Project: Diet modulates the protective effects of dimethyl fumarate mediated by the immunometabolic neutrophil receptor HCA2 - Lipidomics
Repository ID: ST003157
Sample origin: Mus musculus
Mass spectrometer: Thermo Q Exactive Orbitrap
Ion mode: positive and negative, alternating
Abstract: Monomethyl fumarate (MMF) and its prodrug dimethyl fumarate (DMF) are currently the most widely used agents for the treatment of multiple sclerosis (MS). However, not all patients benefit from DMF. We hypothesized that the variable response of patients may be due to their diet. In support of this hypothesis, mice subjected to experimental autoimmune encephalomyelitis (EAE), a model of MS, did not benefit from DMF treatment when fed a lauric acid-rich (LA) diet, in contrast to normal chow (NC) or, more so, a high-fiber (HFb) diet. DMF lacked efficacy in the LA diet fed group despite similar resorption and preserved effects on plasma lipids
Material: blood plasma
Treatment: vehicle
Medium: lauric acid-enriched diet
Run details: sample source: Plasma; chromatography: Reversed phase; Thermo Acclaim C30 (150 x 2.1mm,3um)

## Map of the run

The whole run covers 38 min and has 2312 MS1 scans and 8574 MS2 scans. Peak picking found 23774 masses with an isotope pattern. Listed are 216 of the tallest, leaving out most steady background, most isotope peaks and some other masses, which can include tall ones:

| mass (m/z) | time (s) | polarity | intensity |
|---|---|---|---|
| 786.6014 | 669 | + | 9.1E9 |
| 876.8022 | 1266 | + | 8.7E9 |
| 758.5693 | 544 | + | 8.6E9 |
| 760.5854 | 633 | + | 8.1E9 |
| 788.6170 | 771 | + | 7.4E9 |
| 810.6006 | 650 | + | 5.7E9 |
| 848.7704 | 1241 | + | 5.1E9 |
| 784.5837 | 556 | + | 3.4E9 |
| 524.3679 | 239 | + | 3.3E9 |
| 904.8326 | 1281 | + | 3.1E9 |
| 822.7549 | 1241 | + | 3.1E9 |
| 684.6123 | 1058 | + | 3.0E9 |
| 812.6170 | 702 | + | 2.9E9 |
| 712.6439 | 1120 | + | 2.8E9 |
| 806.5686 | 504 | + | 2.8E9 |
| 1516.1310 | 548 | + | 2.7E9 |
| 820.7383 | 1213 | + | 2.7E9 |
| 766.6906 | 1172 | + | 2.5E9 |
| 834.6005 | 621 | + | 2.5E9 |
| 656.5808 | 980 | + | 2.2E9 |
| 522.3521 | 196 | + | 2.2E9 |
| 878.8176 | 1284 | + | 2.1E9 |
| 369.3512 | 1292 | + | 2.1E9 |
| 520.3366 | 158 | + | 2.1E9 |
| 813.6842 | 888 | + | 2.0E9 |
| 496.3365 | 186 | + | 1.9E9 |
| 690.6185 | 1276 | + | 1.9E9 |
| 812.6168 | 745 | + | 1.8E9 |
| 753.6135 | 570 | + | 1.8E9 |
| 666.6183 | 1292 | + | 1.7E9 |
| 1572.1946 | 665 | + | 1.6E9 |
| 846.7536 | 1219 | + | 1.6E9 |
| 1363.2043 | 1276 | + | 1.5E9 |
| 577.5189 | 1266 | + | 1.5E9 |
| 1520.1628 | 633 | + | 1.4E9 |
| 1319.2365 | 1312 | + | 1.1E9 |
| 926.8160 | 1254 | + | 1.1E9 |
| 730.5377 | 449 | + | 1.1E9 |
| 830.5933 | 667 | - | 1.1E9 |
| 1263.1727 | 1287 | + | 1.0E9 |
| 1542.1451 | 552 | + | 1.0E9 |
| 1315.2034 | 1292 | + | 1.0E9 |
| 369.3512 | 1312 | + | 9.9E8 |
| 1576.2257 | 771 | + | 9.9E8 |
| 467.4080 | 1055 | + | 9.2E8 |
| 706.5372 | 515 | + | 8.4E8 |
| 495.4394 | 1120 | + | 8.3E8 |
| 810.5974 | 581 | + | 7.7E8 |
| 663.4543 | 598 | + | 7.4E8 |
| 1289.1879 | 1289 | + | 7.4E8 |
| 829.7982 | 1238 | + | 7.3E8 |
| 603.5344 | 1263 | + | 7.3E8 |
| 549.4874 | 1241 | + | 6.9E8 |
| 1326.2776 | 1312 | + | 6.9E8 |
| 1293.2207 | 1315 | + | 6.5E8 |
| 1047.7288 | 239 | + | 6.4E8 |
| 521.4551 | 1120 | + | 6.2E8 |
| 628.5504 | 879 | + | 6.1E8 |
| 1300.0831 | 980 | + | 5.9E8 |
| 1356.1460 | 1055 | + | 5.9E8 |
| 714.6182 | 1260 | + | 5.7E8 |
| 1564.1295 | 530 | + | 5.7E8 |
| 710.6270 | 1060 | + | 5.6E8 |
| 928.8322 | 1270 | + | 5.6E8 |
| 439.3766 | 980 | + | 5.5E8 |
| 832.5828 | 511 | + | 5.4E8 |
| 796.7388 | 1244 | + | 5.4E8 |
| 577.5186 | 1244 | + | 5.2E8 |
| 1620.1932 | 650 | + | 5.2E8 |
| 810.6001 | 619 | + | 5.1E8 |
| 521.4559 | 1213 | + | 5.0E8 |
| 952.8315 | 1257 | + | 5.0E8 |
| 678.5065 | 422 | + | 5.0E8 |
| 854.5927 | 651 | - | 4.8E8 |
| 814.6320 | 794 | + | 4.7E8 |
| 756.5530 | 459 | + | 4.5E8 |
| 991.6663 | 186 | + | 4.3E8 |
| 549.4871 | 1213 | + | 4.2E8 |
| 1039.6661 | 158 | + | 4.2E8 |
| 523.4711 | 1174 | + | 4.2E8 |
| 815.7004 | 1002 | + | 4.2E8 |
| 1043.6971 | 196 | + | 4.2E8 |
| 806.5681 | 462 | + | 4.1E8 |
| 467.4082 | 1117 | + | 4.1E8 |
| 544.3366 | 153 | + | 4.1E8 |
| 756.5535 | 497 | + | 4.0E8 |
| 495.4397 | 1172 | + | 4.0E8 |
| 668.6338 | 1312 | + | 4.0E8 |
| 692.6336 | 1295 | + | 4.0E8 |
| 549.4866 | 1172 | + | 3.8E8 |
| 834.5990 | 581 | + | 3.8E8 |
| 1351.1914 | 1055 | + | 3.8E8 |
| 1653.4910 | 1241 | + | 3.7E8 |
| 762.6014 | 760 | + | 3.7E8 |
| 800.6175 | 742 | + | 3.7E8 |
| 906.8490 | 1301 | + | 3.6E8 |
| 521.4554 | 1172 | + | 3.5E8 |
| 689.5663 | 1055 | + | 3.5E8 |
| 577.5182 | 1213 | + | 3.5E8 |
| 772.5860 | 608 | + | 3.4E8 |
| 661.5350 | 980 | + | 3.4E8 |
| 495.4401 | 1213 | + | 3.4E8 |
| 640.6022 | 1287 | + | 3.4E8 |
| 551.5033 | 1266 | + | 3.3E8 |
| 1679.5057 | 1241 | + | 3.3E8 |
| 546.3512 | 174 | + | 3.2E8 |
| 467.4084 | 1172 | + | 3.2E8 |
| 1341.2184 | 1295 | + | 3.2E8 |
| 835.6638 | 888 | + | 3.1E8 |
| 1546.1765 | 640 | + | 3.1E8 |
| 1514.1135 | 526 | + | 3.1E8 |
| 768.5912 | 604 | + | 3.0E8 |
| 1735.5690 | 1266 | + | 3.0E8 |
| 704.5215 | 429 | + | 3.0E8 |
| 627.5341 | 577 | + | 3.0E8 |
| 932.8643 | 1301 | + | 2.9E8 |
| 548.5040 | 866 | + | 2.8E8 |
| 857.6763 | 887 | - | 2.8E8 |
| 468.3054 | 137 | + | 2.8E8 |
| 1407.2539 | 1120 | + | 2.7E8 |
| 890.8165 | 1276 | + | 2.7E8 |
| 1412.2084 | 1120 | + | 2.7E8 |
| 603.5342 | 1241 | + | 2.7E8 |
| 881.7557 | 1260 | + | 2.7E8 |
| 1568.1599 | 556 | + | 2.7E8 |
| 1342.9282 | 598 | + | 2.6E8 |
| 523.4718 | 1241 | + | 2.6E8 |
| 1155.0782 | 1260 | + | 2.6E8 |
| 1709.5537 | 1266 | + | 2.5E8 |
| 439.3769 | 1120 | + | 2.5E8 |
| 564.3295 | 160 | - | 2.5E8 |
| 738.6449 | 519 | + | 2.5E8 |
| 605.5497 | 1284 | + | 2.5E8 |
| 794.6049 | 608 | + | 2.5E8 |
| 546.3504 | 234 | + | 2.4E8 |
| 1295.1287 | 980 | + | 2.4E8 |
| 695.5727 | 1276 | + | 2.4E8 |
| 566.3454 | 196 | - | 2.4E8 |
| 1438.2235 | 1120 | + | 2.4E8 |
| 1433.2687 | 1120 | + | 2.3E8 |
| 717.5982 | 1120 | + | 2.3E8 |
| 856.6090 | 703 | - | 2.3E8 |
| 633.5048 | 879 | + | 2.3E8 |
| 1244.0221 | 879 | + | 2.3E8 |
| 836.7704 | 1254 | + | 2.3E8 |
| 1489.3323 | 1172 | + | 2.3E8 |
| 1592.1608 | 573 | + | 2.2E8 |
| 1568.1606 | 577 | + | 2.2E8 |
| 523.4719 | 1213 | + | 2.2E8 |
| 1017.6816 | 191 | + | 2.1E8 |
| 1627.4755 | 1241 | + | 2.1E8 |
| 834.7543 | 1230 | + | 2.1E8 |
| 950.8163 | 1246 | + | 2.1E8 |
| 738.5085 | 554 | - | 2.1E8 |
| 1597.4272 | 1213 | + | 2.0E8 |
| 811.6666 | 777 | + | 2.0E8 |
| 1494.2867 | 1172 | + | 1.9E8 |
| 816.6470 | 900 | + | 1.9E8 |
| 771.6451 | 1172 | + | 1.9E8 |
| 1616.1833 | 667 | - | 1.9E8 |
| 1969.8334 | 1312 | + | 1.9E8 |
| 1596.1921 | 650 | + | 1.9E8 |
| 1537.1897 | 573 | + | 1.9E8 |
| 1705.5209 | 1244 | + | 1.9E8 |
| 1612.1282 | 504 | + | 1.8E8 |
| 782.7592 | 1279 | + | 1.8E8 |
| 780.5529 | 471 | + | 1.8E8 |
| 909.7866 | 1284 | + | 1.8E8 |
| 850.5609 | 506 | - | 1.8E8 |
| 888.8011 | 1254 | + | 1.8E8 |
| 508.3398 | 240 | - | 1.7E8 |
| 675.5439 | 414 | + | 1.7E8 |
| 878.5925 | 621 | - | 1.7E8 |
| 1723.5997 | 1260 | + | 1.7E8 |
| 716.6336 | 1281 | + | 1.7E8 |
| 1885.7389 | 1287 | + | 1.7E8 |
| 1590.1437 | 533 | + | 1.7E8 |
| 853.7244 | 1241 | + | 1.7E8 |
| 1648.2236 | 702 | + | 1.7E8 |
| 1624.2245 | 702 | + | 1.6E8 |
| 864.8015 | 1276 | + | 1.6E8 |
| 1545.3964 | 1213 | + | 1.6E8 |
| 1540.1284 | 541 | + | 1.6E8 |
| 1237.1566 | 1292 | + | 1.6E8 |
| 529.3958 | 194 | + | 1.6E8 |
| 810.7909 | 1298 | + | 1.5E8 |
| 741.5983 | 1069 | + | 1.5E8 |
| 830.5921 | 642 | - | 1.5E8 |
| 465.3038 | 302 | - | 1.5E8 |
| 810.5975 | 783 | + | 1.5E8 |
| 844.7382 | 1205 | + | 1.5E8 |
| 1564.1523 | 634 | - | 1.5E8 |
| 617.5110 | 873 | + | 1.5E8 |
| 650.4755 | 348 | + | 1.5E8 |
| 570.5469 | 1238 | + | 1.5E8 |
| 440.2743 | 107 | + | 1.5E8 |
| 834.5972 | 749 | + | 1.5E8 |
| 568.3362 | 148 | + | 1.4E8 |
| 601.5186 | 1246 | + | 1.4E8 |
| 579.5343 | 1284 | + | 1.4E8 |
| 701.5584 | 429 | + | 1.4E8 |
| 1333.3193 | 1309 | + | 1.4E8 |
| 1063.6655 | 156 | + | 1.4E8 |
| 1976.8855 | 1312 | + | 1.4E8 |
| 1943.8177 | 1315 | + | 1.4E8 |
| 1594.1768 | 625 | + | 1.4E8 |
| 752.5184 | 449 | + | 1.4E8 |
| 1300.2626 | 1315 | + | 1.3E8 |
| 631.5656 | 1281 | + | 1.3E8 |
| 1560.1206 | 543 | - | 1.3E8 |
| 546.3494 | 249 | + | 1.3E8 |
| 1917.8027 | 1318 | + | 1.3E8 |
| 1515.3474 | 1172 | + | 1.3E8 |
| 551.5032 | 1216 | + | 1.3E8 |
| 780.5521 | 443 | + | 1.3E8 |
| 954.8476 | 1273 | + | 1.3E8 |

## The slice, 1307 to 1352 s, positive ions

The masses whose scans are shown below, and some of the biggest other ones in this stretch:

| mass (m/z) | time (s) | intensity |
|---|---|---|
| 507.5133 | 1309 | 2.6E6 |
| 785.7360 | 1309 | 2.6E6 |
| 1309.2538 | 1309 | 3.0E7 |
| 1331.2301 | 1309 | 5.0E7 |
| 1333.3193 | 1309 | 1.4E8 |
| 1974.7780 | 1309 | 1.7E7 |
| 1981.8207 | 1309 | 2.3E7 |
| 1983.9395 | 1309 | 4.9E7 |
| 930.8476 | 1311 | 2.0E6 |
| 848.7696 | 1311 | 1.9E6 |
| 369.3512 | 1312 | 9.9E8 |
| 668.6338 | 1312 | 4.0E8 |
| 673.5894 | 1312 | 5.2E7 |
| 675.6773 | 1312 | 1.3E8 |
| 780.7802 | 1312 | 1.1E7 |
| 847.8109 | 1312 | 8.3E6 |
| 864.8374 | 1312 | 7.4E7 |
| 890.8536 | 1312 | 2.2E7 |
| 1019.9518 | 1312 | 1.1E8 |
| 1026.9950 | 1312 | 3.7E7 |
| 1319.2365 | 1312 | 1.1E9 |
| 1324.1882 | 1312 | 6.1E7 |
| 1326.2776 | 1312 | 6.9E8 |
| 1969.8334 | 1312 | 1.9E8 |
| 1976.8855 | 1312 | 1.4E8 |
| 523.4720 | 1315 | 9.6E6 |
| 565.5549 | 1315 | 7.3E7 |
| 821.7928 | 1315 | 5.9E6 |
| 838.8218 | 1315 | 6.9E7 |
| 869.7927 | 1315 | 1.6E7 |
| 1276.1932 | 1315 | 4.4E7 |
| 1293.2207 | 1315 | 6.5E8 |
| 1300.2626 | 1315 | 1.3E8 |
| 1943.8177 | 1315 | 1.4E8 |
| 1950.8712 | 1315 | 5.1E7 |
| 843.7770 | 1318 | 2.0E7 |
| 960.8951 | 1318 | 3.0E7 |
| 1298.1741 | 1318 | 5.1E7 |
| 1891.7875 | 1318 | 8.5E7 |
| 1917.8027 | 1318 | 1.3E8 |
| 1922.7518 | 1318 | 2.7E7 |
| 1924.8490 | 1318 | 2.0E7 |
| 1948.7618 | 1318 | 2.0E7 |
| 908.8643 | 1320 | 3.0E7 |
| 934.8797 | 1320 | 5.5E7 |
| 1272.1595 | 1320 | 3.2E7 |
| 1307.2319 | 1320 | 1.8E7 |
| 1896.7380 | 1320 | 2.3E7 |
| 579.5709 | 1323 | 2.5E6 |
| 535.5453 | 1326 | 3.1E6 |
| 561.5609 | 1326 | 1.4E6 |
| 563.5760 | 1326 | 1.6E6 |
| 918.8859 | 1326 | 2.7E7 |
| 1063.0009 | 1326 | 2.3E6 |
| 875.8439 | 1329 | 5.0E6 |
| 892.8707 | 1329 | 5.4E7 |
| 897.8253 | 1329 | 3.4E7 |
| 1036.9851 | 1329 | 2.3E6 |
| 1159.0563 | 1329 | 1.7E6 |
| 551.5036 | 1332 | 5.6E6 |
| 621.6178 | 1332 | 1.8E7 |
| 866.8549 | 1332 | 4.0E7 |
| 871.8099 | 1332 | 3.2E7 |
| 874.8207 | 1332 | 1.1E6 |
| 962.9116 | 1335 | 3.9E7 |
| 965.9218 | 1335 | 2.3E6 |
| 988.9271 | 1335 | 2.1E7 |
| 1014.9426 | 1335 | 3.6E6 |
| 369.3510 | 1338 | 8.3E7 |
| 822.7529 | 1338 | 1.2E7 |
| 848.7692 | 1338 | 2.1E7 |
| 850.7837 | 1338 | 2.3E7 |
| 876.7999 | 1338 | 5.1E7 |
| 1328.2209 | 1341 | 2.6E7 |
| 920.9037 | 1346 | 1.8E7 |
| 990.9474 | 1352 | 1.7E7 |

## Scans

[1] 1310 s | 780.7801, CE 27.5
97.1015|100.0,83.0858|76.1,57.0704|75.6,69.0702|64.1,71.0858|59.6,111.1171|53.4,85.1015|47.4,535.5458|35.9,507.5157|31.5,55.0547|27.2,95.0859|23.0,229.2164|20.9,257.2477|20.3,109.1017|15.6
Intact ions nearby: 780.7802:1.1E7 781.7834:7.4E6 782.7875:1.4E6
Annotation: C50H102NO4+; most likely C50H98O4 as [M+NH4]+. No structure assigned. (p = 0.90).
Assigned peaks:
- m/z 535.5458 C36H71O2+
- m/z 507.5157 C34H67O2+
- m/z 257.2477 C16H33O2+
- m/z 229.2164 C14H29O2+
- m/z 111.1171 C8H15+
- m/z 109.1017 C8H13+
- m/z 97.1015 C7H13+
- m/z 95.0859 C7H11+
- m/z 85.1015 C6H13+
- m/z 83.0858 C6H11+
- m/z 71.0858 C5H11+
- m/z 69.0702 C5H9+
- m/z 57.0704 C4H9+
- m/z 55.0547 C4H7+

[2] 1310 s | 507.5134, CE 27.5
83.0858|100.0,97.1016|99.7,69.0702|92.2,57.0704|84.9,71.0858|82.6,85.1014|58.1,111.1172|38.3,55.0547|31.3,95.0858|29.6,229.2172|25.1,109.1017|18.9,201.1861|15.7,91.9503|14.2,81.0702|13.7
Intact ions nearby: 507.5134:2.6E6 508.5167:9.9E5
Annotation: Ion formula probably C34H67O2+. (p = 0.70).
Assigned peaks:
- m/z 229.2172 C14H29O2+
- m/z 201.1861 C12H25O2+
- m/z 111.1172 C8H15+
- m/z 109.1017 C8H13+
- m/z 97.1016 C7H13+
- m/z 95.0858 C7H11+
- m/z 85.1014 C6H13+
- m/z 83.0858 C6H11+
- m/z 81.0702 C6H9+
- m/z 71.0858 C5H11+
- m/z 69.0702 C5H9+
- m/z 57.0704 C4H9+
- m/z 55.0547 C4H7+

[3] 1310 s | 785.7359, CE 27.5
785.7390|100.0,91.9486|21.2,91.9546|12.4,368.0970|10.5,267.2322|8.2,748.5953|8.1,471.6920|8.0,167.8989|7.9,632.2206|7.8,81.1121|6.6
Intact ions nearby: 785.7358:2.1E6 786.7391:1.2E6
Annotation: Elutes with scan 1, and the two masses fit one molecule, C50H98O4, as [M+NH4]+ there and [M+Na]+ here. That would make the ion C50H98NaO4+.

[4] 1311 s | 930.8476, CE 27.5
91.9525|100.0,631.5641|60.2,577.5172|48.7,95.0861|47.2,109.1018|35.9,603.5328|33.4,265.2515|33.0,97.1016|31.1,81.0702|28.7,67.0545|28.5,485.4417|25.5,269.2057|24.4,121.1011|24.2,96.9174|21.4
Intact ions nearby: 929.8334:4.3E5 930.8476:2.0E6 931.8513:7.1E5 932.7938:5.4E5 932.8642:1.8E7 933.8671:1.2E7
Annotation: The ion is C59H112NO6+. (p = 1.00). Class: Glycerolipids.
Assigned peaks:
- m/z 631.5641 C41H75O4+
- m/z 603.5328 C39H71O4+
- m/z 577.5172 C37H69O4+
- m/z 265.2515 C18H33O+
- m/z 121.1011 C9H13+
- m/z 109.1018 C8H13+
- m/z 97.1016 C7H13+
- m/z 95.0861 C7H11+
- m/z 81.0702 C6H9+
- m/z 67.0545 C5H7+

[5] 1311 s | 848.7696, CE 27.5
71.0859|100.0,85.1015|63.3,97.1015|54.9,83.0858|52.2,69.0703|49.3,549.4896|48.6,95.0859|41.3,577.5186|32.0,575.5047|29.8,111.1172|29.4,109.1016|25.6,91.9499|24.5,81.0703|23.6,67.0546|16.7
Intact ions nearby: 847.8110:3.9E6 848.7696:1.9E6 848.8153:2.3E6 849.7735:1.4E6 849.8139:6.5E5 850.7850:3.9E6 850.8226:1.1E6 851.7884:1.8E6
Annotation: Ion formula probably C53H102NO6+.
Assigned peaks:
- m/z 577.5186 C37H69O4+
- m/z 575.5047 C37H67O4+
- m/z 549.4896 C35H65O4+
- m/z 111.1172 C8H15+
- m/z 109.1016 C8H13+
- m/z 97.1015 C7H13+
- m/z 95.0859 C7H11+
- m/z 85.1015 C6H13+
- m/z 83.0858 C6H11+
- m/z 81.0703 C6H9+
- m/z 71.0859 C5H11+
- m/z 69.0703 C5H9+
- m/z 67.0546 C5H7+

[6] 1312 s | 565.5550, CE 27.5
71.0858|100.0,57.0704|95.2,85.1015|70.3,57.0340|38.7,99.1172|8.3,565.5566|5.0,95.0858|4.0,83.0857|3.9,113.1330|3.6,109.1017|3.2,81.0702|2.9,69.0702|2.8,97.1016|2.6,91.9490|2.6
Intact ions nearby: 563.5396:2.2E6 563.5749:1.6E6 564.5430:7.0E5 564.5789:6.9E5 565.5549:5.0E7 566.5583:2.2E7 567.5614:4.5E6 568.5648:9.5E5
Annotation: Formula only (level 4): ion C37H73O3+; adduct uncertain.
Assigned peaks:
- m/z 565.5566 C37H73O3+ (precursor)
- m/z 99.1172 C7H15+
- m/z 85.1015 C6H13+
- m/z 71.0858 C5H11+
- m/z 57.0704 C4H9+
- m/z 57.0340 C3H5O+

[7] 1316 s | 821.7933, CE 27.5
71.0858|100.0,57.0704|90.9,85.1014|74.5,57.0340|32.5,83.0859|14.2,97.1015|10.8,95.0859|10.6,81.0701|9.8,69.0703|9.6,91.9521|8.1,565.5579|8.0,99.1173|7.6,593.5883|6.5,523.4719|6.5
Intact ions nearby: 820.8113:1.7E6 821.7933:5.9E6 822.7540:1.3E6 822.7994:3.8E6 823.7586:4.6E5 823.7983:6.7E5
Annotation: Ion formula probably C53H105O5+.
Assigned peaks:
- m/z 593.5883 C39H77O3+
- m/z 565.5579 C37H73O3+
- m/z 523.4719 C33H63O4+
- m/z 99.1173 C7H15+
- m/z 97.1015 C7H13+
- m/z 95.0859 C7H11+
- m/z 85.1014 C6H13+
- m/z 83.0859 C6H11+
- m/z 81.0701 C6H9+
- m/z 71.0858 C5H11+
- m/z 69.0703 C5H9+
- m/z 57.0704 C4H9+
- m/z 57.0340 C3H5O+

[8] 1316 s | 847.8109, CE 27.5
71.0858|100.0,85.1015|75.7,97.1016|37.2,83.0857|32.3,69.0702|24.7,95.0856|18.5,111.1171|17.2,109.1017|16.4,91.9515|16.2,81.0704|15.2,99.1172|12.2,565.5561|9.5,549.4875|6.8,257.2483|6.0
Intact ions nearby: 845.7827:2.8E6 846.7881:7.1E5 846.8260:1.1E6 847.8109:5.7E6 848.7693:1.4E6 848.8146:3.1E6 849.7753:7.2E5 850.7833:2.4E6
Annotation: Ion formula probably C55H107O5+.
Assigned peaks:
- m/z 565.5561 C37H73O3+
- m/z 549.4875 C35H65O4+
- m/z 257.2483 C16H33O2+
- m/z 111.1171 C8H15+
- m/z 109.1017 C8H13+
- m/z 99.1172 C7H15+
- m/z 97.1016 C7H13+
- m/z 95.0856 C7H11+
- m/z 85.1015 C6H13+
- m/z 83.0857 C6H11+
- m/z 81.0704 C6H9+
- m/z 71.0858 C5H11+
- m/z 69.0702 C5H9+

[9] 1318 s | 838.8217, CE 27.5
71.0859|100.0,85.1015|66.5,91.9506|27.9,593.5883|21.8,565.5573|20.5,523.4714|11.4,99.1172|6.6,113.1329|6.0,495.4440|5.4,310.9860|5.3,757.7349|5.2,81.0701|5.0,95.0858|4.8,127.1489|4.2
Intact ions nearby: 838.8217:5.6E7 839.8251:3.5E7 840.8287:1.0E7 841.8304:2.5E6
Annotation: Appears at about the same time as scan 7, and the two masses fit one molecule, C53H104O5, as [M+H]+ there and [M+NH4]+ here. The ion is then C53H108NO5+.
Assigned peaks:
- m/z 593.5883 C39H77O3+
- m/z 565.5573 C37H73O3+
- m/z 127.1489 C9H19+
- m/z 113.1329 C8H17+
- m/z 99.1172 C7H15+
- m/z 95.0858 C7H11+
- m/z 85.1015 C6H13+
- m/z 81.0701 C6H9+
- m/z 71.0859 C5H11+

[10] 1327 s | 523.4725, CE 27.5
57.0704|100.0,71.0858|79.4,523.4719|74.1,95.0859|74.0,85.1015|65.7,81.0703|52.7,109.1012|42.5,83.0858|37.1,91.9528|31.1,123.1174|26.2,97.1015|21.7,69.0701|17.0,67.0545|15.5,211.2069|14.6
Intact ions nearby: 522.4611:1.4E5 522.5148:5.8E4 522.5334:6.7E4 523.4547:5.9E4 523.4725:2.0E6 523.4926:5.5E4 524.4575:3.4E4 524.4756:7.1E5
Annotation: C33H63O4+; most likely C33H64O5 as [M+H-H2O]+. No structure assigned. (p = 0.94). Class: Glycerolipids.
Assigned peaks:
- m/z 523.4719 C33H63O4+ (precursor)
- m/z 211.2069 C14H27O+
- m/z 123.1174 C9H15+
- m/z 109.1012 C8H13+
- m/z 97.1015 C7H13+
- m/z 95.0859 C7H11+
- m/z 85.1015 C6H13+
- m/z 83.0858 C6H11+
- m/z 81.0703 C6H9+
- m/z 71.0858 C5H11+
- m/z 69.0701 C5H9+
- m/z 67.0545 C5H7+
- m/z 57.0704 C4H9+

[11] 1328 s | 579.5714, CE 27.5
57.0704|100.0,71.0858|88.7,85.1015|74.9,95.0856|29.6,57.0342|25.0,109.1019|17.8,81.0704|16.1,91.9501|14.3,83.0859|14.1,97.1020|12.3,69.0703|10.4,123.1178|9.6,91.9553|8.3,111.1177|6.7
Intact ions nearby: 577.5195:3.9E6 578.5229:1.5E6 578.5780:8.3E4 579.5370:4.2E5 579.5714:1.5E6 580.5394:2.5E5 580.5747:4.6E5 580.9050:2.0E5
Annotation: Ion formula probably C38H75O3+. Another ion of the same compound would help confirm this. (p = 0.69).
Assigned peaks:
- m/z 123.1178 C9H15+
- m/z 111.1177 C8H15+
- m/z 109.1019 C8H13+
- m/z 97.1020 C7H13+
- m/z 95.0856 C7H11+
- m/z 85.1015 C6H13+
- m/z 83.0859 C6H11+
- m/z 81.0704 C6H9+
- m/z 71.0858 C5H11+
- m/z 69.0703 C5H9+
- m/z 57.0704 C4H9+
- m/z 57.0342 C3H5O+

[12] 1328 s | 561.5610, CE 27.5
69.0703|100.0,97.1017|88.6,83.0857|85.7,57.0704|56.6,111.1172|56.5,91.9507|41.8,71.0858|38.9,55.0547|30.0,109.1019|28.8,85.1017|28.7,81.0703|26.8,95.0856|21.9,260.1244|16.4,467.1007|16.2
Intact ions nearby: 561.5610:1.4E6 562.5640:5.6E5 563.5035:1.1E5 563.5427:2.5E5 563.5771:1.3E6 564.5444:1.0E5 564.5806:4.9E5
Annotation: Ion formula probably C38H73O2+. (p = 0.76).
Assigned peaks:
- m/z 111.1172 C8H15+
- m/z 109.1019 C8H13+
- m/z 97.1017 C7H13+
- m/z 95.0856 C7H11+
- m/z 85.1017 C6H13+
- m/z 83.0857 C6H11+
- m/z 81.0703 C6H9+
- m/z 71.0858 C5H11+
- m/z 69.0703 C5H9+
- m/z 57.0704 C4H9+
- m/z 55.0547 C4H7+

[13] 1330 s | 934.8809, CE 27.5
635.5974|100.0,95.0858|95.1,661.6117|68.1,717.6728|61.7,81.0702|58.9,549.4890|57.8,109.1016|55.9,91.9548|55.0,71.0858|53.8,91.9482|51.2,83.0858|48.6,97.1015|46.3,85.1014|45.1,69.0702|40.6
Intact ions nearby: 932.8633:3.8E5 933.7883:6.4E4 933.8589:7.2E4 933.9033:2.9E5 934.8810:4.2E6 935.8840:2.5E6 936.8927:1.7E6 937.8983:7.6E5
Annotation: Lipid: TG 56:1 (C59H112O6, [M+NH4]+).
Assigned peaks:
- m/z 717.6728 C47H89O4+
- m/z 661.6117 C43H81O4+
- m/z 635.5974 C41H79O4+
- m/z 549.4890 C35H65O4+
- m/z 109.1016 C8H13+
- m/z 97.1015 C7H13+
- m/z 95.0858 C7H11+
- m/z 85.1014 C6H13+
- m/z 83.0858 C6H11+
- m/z 81.0702 C6H9+
- m/z 71.0858 C5H11+
- m/z 69.0702 C5H9+

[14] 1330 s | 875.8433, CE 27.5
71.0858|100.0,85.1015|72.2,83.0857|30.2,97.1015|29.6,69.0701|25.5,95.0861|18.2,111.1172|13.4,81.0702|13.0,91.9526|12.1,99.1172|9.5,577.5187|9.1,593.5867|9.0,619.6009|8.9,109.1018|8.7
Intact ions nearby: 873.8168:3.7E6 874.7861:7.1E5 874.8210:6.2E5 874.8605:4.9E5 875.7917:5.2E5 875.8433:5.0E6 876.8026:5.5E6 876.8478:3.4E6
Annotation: Ion formula probably C57H111O5+.
Assigned peaks:
- m/z 619.6009 C41H79O3+
- m/z 593.5867 C39H77O3+
- m/z 577.5187 C37H69O4+
- m/z 111.1172 C8H15+
- m/z 109.1018 C8H13+
- m/z 99.1172 C7H15+
- m/z 97.1015 C7H13+
- m/z 95.0861 C7H11+
- m/z 85.1015 C6H13+
- m/z 83.0857 C6H11+
- m/z 81.0702 C6H9+
- m/z 71.0858 C5H11+
- m/z 69.0701 C5H9+

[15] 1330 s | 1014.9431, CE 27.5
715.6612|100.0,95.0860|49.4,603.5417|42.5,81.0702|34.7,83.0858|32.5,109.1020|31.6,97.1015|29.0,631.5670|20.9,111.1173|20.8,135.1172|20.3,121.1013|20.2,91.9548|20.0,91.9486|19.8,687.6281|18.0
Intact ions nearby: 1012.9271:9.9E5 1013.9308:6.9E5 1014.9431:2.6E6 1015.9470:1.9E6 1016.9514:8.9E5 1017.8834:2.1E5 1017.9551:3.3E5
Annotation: Lipid: TG 62:3 (C65H120O6, [M+NH4]+). Only the total of carbons and double bonds is known.
Assigned peaks:
- m/z 715.6612 C47H87O4+
- m/z 687.6281 C45H83O4+
- m/z 631.5670 C41H75O4+
- m/z 603.5417 C39H71O4+
- m/z 135.1172 C10H15+
- m/z 121.1013 C9H13+
- m/z 111.1173 C8H15+
- m/z 109.1020 C8H13+
- m/z 97.1015 C7H13+
- m/z 95.0860 C7H11+
- m/z 83.0858 C6H11+
- m/z 81.0702 C6H9+

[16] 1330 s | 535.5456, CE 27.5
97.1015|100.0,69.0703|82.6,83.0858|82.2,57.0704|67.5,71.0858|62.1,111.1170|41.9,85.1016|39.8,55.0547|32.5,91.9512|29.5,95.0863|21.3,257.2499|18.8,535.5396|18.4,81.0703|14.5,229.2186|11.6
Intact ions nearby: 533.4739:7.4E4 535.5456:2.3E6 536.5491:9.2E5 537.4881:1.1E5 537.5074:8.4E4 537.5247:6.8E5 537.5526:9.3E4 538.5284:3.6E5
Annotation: The ion is C36H71O2+. (p = 0.93). Class: Fatty Acyls.
Assigned peaks:
- m/z 257.2499 C16H33O2+
- m/z 229.2186 C14H29O2+
- m/z 111.1170 C8H15+
- m/z 97.1015 C7H13+
- m/z 95.0863 C7H11+
- m/z 85.1016 C6H13+
- m/z 83.0858 C6H11+
- m/z 81.0703 C6H9+
- m/z 71.0858 C5H11+
- m/z 69.0703 C5H9+
- m/z 57.0704 C4H9+
- m/z 55.0547 C4H7+

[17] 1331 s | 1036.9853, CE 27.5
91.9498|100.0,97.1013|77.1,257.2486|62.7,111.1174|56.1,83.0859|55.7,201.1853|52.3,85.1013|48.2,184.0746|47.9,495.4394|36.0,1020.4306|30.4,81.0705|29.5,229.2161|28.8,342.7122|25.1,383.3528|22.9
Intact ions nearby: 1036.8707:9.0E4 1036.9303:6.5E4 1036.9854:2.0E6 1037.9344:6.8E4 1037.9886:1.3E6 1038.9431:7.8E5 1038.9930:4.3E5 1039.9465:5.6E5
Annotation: Small ions: 111.1174 C8H15+, 97.1013 C7H13+, 85.1013 C6H13+, 83.0859 C6H11+, 81.0705 C6H9+.

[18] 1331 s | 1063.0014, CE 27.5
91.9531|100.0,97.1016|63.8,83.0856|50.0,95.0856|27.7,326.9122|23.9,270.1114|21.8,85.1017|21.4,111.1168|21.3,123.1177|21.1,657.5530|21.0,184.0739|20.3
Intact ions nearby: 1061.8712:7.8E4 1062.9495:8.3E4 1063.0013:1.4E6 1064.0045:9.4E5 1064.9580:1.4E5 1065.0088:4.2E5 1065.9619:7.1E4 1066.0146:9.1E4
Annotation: Small ions: 123.1177 C9H15+, 111.1168 C8H15+, 97.1016 C7H13+, 95.0856 C7H11+, 85.1017 C6H13+, 83.0856 C6H11+.

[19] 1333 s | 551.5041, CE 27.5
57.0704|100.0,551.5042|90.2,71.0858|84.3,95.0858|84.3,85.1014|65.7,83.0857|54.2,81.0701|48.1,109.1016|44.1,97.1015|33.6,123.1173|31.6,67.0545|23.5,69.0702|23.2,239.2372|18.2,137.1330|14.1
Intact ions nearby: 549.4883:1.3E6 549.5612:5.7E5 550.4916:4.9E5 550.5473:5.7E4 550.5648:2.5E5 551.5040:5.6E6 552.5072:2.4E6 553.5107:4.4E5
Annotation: The ion is C35H67O4+. (p = 1.00).
Assigned peaks:
- m/z 551.5042 C35H67O4+ (precursor)
- m/z 239.2372 C16H31O+
- m/z 137.1330 C10H17+
- m/z 123.1173 C9H15+
- m/z 109.1016 C8H13+
- m/z 97.1015 C7H13+
- m/z 95.0858 C7H11+
- m/z 85.1014 C6H13+
- m/z 83.0857 C6H11+
- m/z 81.0701 C6H9+
- m/z 71.0858 C5H11+
- m/z 69.0702 C5H9+
- m/z 67.0545 C5H7+
- m/z 57.0704 C4H9+

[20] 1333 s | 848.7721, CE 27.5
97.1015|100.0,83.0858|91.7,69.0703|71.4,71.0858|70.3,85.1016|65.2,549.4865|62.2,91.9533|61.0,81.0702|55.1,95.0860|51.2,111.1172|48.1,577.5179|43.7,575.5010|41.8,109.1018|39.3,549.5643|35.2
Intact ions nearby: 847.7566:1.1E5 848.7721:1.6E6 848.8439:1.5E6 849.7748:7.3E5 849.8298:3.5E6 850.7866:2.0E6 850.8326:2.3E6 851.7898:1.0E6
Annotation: Lipid: TG 50:2 (C53H98O6, [M+NH4]+). Sum composition; the individual chains are not resolved.
Assigned peaks:
- m/z 577.5179 C37H69O4+
- m/z 575.5010 C37H67O4+
- m/z 549.5643 C37H73O2+
- m/z 549.4865 C35H65O4+
- m/z 111.1172 C8H15+
- m/z 109.1018 C8H13+
- m/z 97.1015 C7H13+
- m/z 95.0860 C7H11+
- m/z 85.1016 C6H13+
- m/z 83.0858 C6H11+
- m/z 81.0702 C6H9+
- m/z 71.0858 C5H11+
- m/z 69.0703 C5H9+

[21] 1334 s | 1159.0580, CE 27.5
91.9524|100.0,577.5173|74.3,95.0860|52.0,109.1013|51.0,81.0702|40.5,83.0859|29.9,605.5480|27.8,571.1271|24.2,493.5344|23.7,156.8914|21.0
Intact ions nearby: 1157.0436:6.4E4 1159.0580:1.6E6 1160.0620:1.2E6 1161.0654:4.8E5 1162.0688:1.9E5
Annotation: Small ions: 109.1013 C8H13+, 95.0860 C7H11+, 83.0859 C6H11+, 81.0702 C6H9+.

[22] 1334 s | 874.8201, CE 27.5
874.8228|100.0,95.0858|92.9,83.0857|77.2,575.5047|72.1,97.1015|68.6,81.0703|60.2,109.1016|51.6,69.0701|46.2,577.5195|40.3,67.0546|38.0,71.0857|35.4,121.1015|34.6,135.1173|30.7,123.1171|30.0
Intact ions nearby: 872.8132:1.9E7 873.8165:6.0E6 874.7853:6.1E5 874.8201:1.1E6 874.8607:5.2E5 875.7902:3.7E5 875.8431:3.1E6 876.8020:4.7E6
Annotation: Small ions: 135.1173 C10H15+, 123.1171 C9H15+, 121.1015 C9H13+, 109.1016 C8H13+, 97.1015 C7H13+, 95.0858 C7H11+, 83.0857 C6H11+, 81.0703 C6H9+, 71.0857 C5H11+, 69.0701 C5H9+, 67.0546 C5H7+. The spectrum may be mixed.

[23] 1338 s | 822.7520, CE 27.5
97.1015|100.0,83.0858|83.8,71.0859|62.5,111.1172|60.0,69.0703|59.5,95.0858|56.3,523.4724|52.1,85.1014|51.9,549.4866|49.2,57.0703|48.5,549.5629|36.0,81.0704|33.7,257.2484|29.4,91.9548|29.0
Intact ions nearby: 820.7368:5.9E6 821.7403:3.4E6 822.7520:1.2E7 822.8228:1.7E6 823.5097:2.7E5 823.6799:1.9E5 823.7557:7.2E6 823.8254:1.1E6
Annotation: [M+NH4]+ of TG 48:1, C51H96O6 (rule-based lipid annotation). Sum composition; the individual chains are not resolved.
Assigned peaks:
- m/z 549.5629 C37H73O2+
- m/z 549.4866 C35H65O4+
- m/z 523.4724 C33H63O4+
- m/z 257.2484 C16H33O2+
- m/z 111.1172 C8H15+
- m/z 97.1015 C7H13+
- m/z 95.0858 C7H11+
- m/z 85.1014 C6H13+
- m/z 83.0858 C6H11+
- m/z 81.0704 C6H9+
- m/z 71.0859 C5H11+
- m/z 69.0703 C5H9+
- m/z 57.0703 C4H9+

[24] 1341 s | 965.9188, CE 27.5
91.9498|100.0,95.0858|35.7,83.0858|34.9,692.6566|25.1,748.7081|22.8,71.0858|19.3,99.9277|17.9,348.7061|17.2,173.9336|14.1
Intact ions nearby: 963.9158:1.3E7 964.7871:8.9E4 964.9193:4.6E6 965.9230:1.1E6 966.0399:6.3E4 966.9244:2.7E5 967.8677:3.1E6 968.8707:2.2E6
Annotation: Ion formula probably C60H121N2O6+. Another ion of the same compound would help confirm this. Some main peaks are unassigned, so the spectrum may be mixed.

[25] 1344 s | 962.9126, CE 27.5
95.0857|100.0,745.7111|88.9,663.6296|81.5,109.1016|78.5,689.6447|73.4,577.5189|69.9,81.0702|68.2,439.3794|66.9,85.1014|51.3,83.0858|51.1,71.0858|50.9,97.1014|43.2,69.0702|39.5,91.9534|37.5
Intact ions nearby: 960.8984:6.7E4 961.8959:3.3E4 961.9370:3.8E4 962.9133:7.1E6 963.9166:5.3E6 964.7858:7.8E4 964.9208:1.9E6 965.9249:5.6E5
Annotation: triacylglycerol; TG 58:1; C61H116O6; [M+NH4]+.
Assigned peaks:
- m/z 745.7111 C49H93O4+
- m/z 689.6447 C45H85O4+
- m/z 663.6296 C43H83O4+
- m/z 577.5189 C37H69O4+
- m/z 439.3794 C27H51O4+
- m/z 109.1016 C8H13+
- m/z 97.1014 C7H13+
- m/z 95.0857 C7H11+
- m/z 85.1014 C6H13+
- m/z 83.0858 C6H11+
- m/z 81.0702 C6H9+
- m/z 71.0858 C5H11+
- m/z 69.0702 C5H9+

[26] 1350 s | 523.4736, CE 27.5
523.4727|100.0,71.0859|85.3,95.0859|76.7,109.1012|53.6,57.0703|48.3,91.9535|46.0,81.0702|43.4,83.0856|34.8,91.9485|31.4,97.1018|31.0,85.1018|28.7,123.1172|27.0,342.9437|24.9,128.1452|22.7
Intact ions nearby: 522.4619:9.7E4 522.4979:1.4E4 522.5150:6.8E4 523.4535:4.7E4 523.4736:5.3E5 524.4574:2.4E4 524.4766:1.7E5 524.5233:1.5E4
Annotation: The ion is C33H63O4+. (p = 1.00).
Assigned peaks:
- m/z 523.4727 C33H63O4+ (precursor)
- m/z 123.1172 C9H15+
- m/z 109.1012 C8H13+
- m/z 97.1018 C7H13+
- m/z 95.0859 C7H11+
- m/z 85.1018 C6H13+
- m/z 83.0856 C6H11+
- m/z 81.0702 C6H9+
- m/z 71.0859 C5H11+
- m/z 57.0703 C4H9+

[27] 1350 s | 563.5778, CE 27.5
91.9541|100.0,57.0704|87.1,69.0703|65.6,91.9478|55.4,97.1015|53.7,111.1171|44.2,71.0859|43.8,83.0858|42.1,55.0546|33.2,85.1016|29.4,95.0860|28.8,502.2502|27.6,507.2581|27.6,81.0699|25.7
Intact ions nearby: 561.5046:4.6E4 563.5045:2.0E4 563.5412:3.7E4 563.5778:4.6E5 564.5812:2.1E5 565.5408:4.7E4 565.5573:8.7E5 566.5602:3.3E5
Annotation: Small ions: 111.1171 C8H15+, 97.1015 C7H13+, 95.0860 C7H11+, 85.1016 C6H13+, 83.0858 C6H11+, 81.0699 C6H9+, 71.0859 C5H11+, 69.0703 C5H9+, 57.0704 C4H9+, 55.0546 C4H7+.

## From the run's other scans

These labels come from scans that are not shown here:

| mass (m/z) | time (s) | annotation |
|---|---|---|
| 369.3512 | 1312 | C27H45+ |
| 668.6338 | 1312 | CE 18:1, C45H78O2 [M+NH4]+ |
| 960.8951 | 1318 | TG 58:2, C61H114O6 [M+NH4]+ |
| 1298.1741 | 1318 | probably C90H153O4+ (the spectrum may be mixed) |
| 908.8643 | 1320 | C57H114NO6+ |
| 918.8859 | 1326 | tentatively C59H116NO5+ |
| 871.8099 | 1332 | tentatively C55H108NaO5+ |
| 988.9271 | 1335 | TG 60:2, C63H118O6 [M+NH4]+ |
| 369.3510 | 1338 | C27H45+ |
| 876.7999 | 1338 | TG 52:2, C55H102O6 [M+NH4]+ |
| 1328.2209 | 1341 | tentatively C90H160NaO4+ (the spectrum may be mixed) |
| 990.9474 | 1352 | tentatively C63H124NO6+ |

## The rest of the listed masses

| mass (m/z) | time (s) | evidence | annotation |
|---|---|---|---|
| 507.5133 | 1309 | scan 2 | tentatively C34H67O2+ |
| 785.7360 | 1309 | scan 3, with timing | probably [M+Na]+ of the molecule that gives 780.7802 (C50H98O4) |
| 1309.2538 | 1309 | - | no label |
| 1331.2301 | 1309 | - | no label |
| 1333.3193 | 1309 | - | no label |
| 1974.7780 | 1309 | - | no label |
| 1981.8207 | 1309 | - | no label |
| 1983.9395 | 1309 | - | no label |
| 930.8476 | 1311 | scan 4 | C59H112NO6+ |
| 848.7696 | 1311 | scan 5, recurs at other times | tentatively C53H102NO6+ (perhaps background, or a peak's tail) |
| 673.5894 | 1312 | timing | probably [M+Na]+ of the molecule that gives 668.6338 (CE 18:1) |
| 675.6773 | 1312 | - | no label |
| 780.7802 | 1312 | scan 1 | probably C50H98O4 [M+NH4]+ |
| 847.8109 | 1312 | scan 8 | tentatively C55H107O5+, which with 869.7927 and 864.8374 fits [M+H]+ of C55H106O5 |
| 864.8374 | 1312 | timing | probably [M+NH4]+ of the molecule that gives 847.8109 (tentatively C55H106O5) |
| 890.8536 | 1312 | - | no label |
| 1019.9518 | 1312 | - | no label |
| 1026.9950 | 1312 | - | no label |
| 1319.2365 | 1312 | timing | probably [2M+NH4]+ of the molecule that gives 668.6338 (CE 18:1) |
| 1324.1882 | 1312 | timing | probably [2M+Na]+ of the molecule that gives 668.6338 (CE 18:1) |
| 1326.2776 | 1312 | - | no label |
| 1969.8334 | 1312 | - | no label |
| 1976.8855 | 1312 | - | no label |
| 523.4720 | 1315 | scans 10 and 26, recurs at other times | probably C33H64O5 [M+H-H2O]+ (perhaps background, or a peak's tail) |
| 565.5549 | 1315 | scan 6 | C37H73O3+ |
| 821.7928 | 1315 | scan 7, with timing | probably [M+H]+ of the molecule that gives 838.8218 (tentatively C53H104O5) |
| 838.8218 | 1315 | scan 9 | tentatively C53H108NO5+, which with 821.7928 and 843.7770 fits [M+NH4]+ of C53H104O5 |
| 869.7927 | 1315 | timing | probably [M+Na]+ of the molecule that gives 847.8109 (tentatively C55H106O5) |
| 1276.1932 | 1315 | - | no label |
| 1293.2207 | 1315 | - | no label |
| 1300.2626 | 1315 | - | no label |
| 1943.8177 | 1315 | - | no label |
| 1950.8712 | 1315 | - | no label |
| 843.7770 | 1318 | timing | probably [M+Na]+ of the molecule that gives 838.8218 (tentatively C53H104O5) |
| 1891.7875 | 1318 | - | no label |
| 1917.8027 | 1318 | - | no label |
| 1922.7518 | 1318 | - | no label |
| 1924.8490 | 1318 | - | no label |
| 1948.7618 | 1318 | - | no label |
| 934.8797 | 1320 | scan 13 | TG 56:1, C59H112O6 [M+NH4]+ |
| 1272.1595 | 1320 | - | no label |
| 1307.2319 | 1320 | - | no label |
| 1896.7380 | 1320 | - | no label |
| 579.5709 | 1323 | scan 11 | tentatively C38H75O3+ |
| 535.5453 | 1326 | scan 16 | C36H71O2+ |
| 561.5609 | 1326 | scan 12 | tentatively C38H73O2+ |
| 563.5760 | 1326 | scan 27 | no label |
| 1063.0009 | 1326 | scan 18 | no label |
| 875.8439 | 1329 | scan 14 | tentatively C57H111O5+, which with 897.8253 and 892.8707 fits [M+H]+ of C57H110O5 |
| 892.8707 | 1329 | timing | probably [M+NH4]+ of the molecule that gives 875.8439 (tentatively C57H110O5) |
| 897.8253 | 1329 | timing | probably [M+Na]+ of the molecule that gives 875.8439 (tentatively C57H110O5) |
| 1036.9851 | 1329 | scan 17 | no label |
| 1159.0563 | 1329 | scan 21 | no label |
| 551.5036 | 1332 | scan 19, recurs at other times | C35H67O4+ (perhaps background, or a peak's tail) |
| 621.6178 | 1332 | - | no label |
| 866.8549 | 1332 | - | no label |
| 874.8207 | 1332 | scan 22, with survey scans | probably an isotope peak of 871.8099 |
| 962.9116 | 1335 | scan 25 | TG 58:1, C61H116O6 [M+NH4]+ |
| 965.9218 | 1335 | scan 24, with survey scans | probably an isotope peak of 962.9116, and not the ion that its scan alone suggests |
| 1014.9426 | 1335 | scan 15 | TG 62:3, C65H120O6 [M+NH4]+ |
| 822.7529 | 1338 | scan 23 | TG 48:1, C51H96O6 [M+NH4]+ |
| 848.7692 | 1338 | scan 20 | TG 50:2, C53H98O6 [M+NH4]+ |
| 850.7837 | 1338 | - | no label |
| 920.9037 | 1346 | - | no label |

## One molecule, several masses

- At 1312 s, 4 masses probably come from one molecule, CE 18:1 (C45H78O2): 668.6338 [M+NH4]+, 673.5894 [M+Na]+, 1324.1882 [2M+Na]+ and 1319.2365 [2M+NH4]+.
- At 1312 s, 2 masses probably come from one molecule, C50H98O4: 780.7802 [M+NH4]+ and 785.7360 [M+Na]+.
- At 1312 s, 3 masses probably come from one molecule, C55H106O5: 847.8109 [M+H]+, 869.7927 [M+Na]+ and 864.8374 [M+NH4]+.
- At 1315 s, 3 masses probably come from one molecule, C53H104O5: 838.8218 [M+NH4]+, 821.7928 [M+H]+ and 843.7770 [M+Na]+.
- At 1329 s, 3 masses probably come from one molecule, C57H110O5: 875.8439 [M+H]+, 897.8253 [M+Na]+ and 892.8707 [M+NH4]+.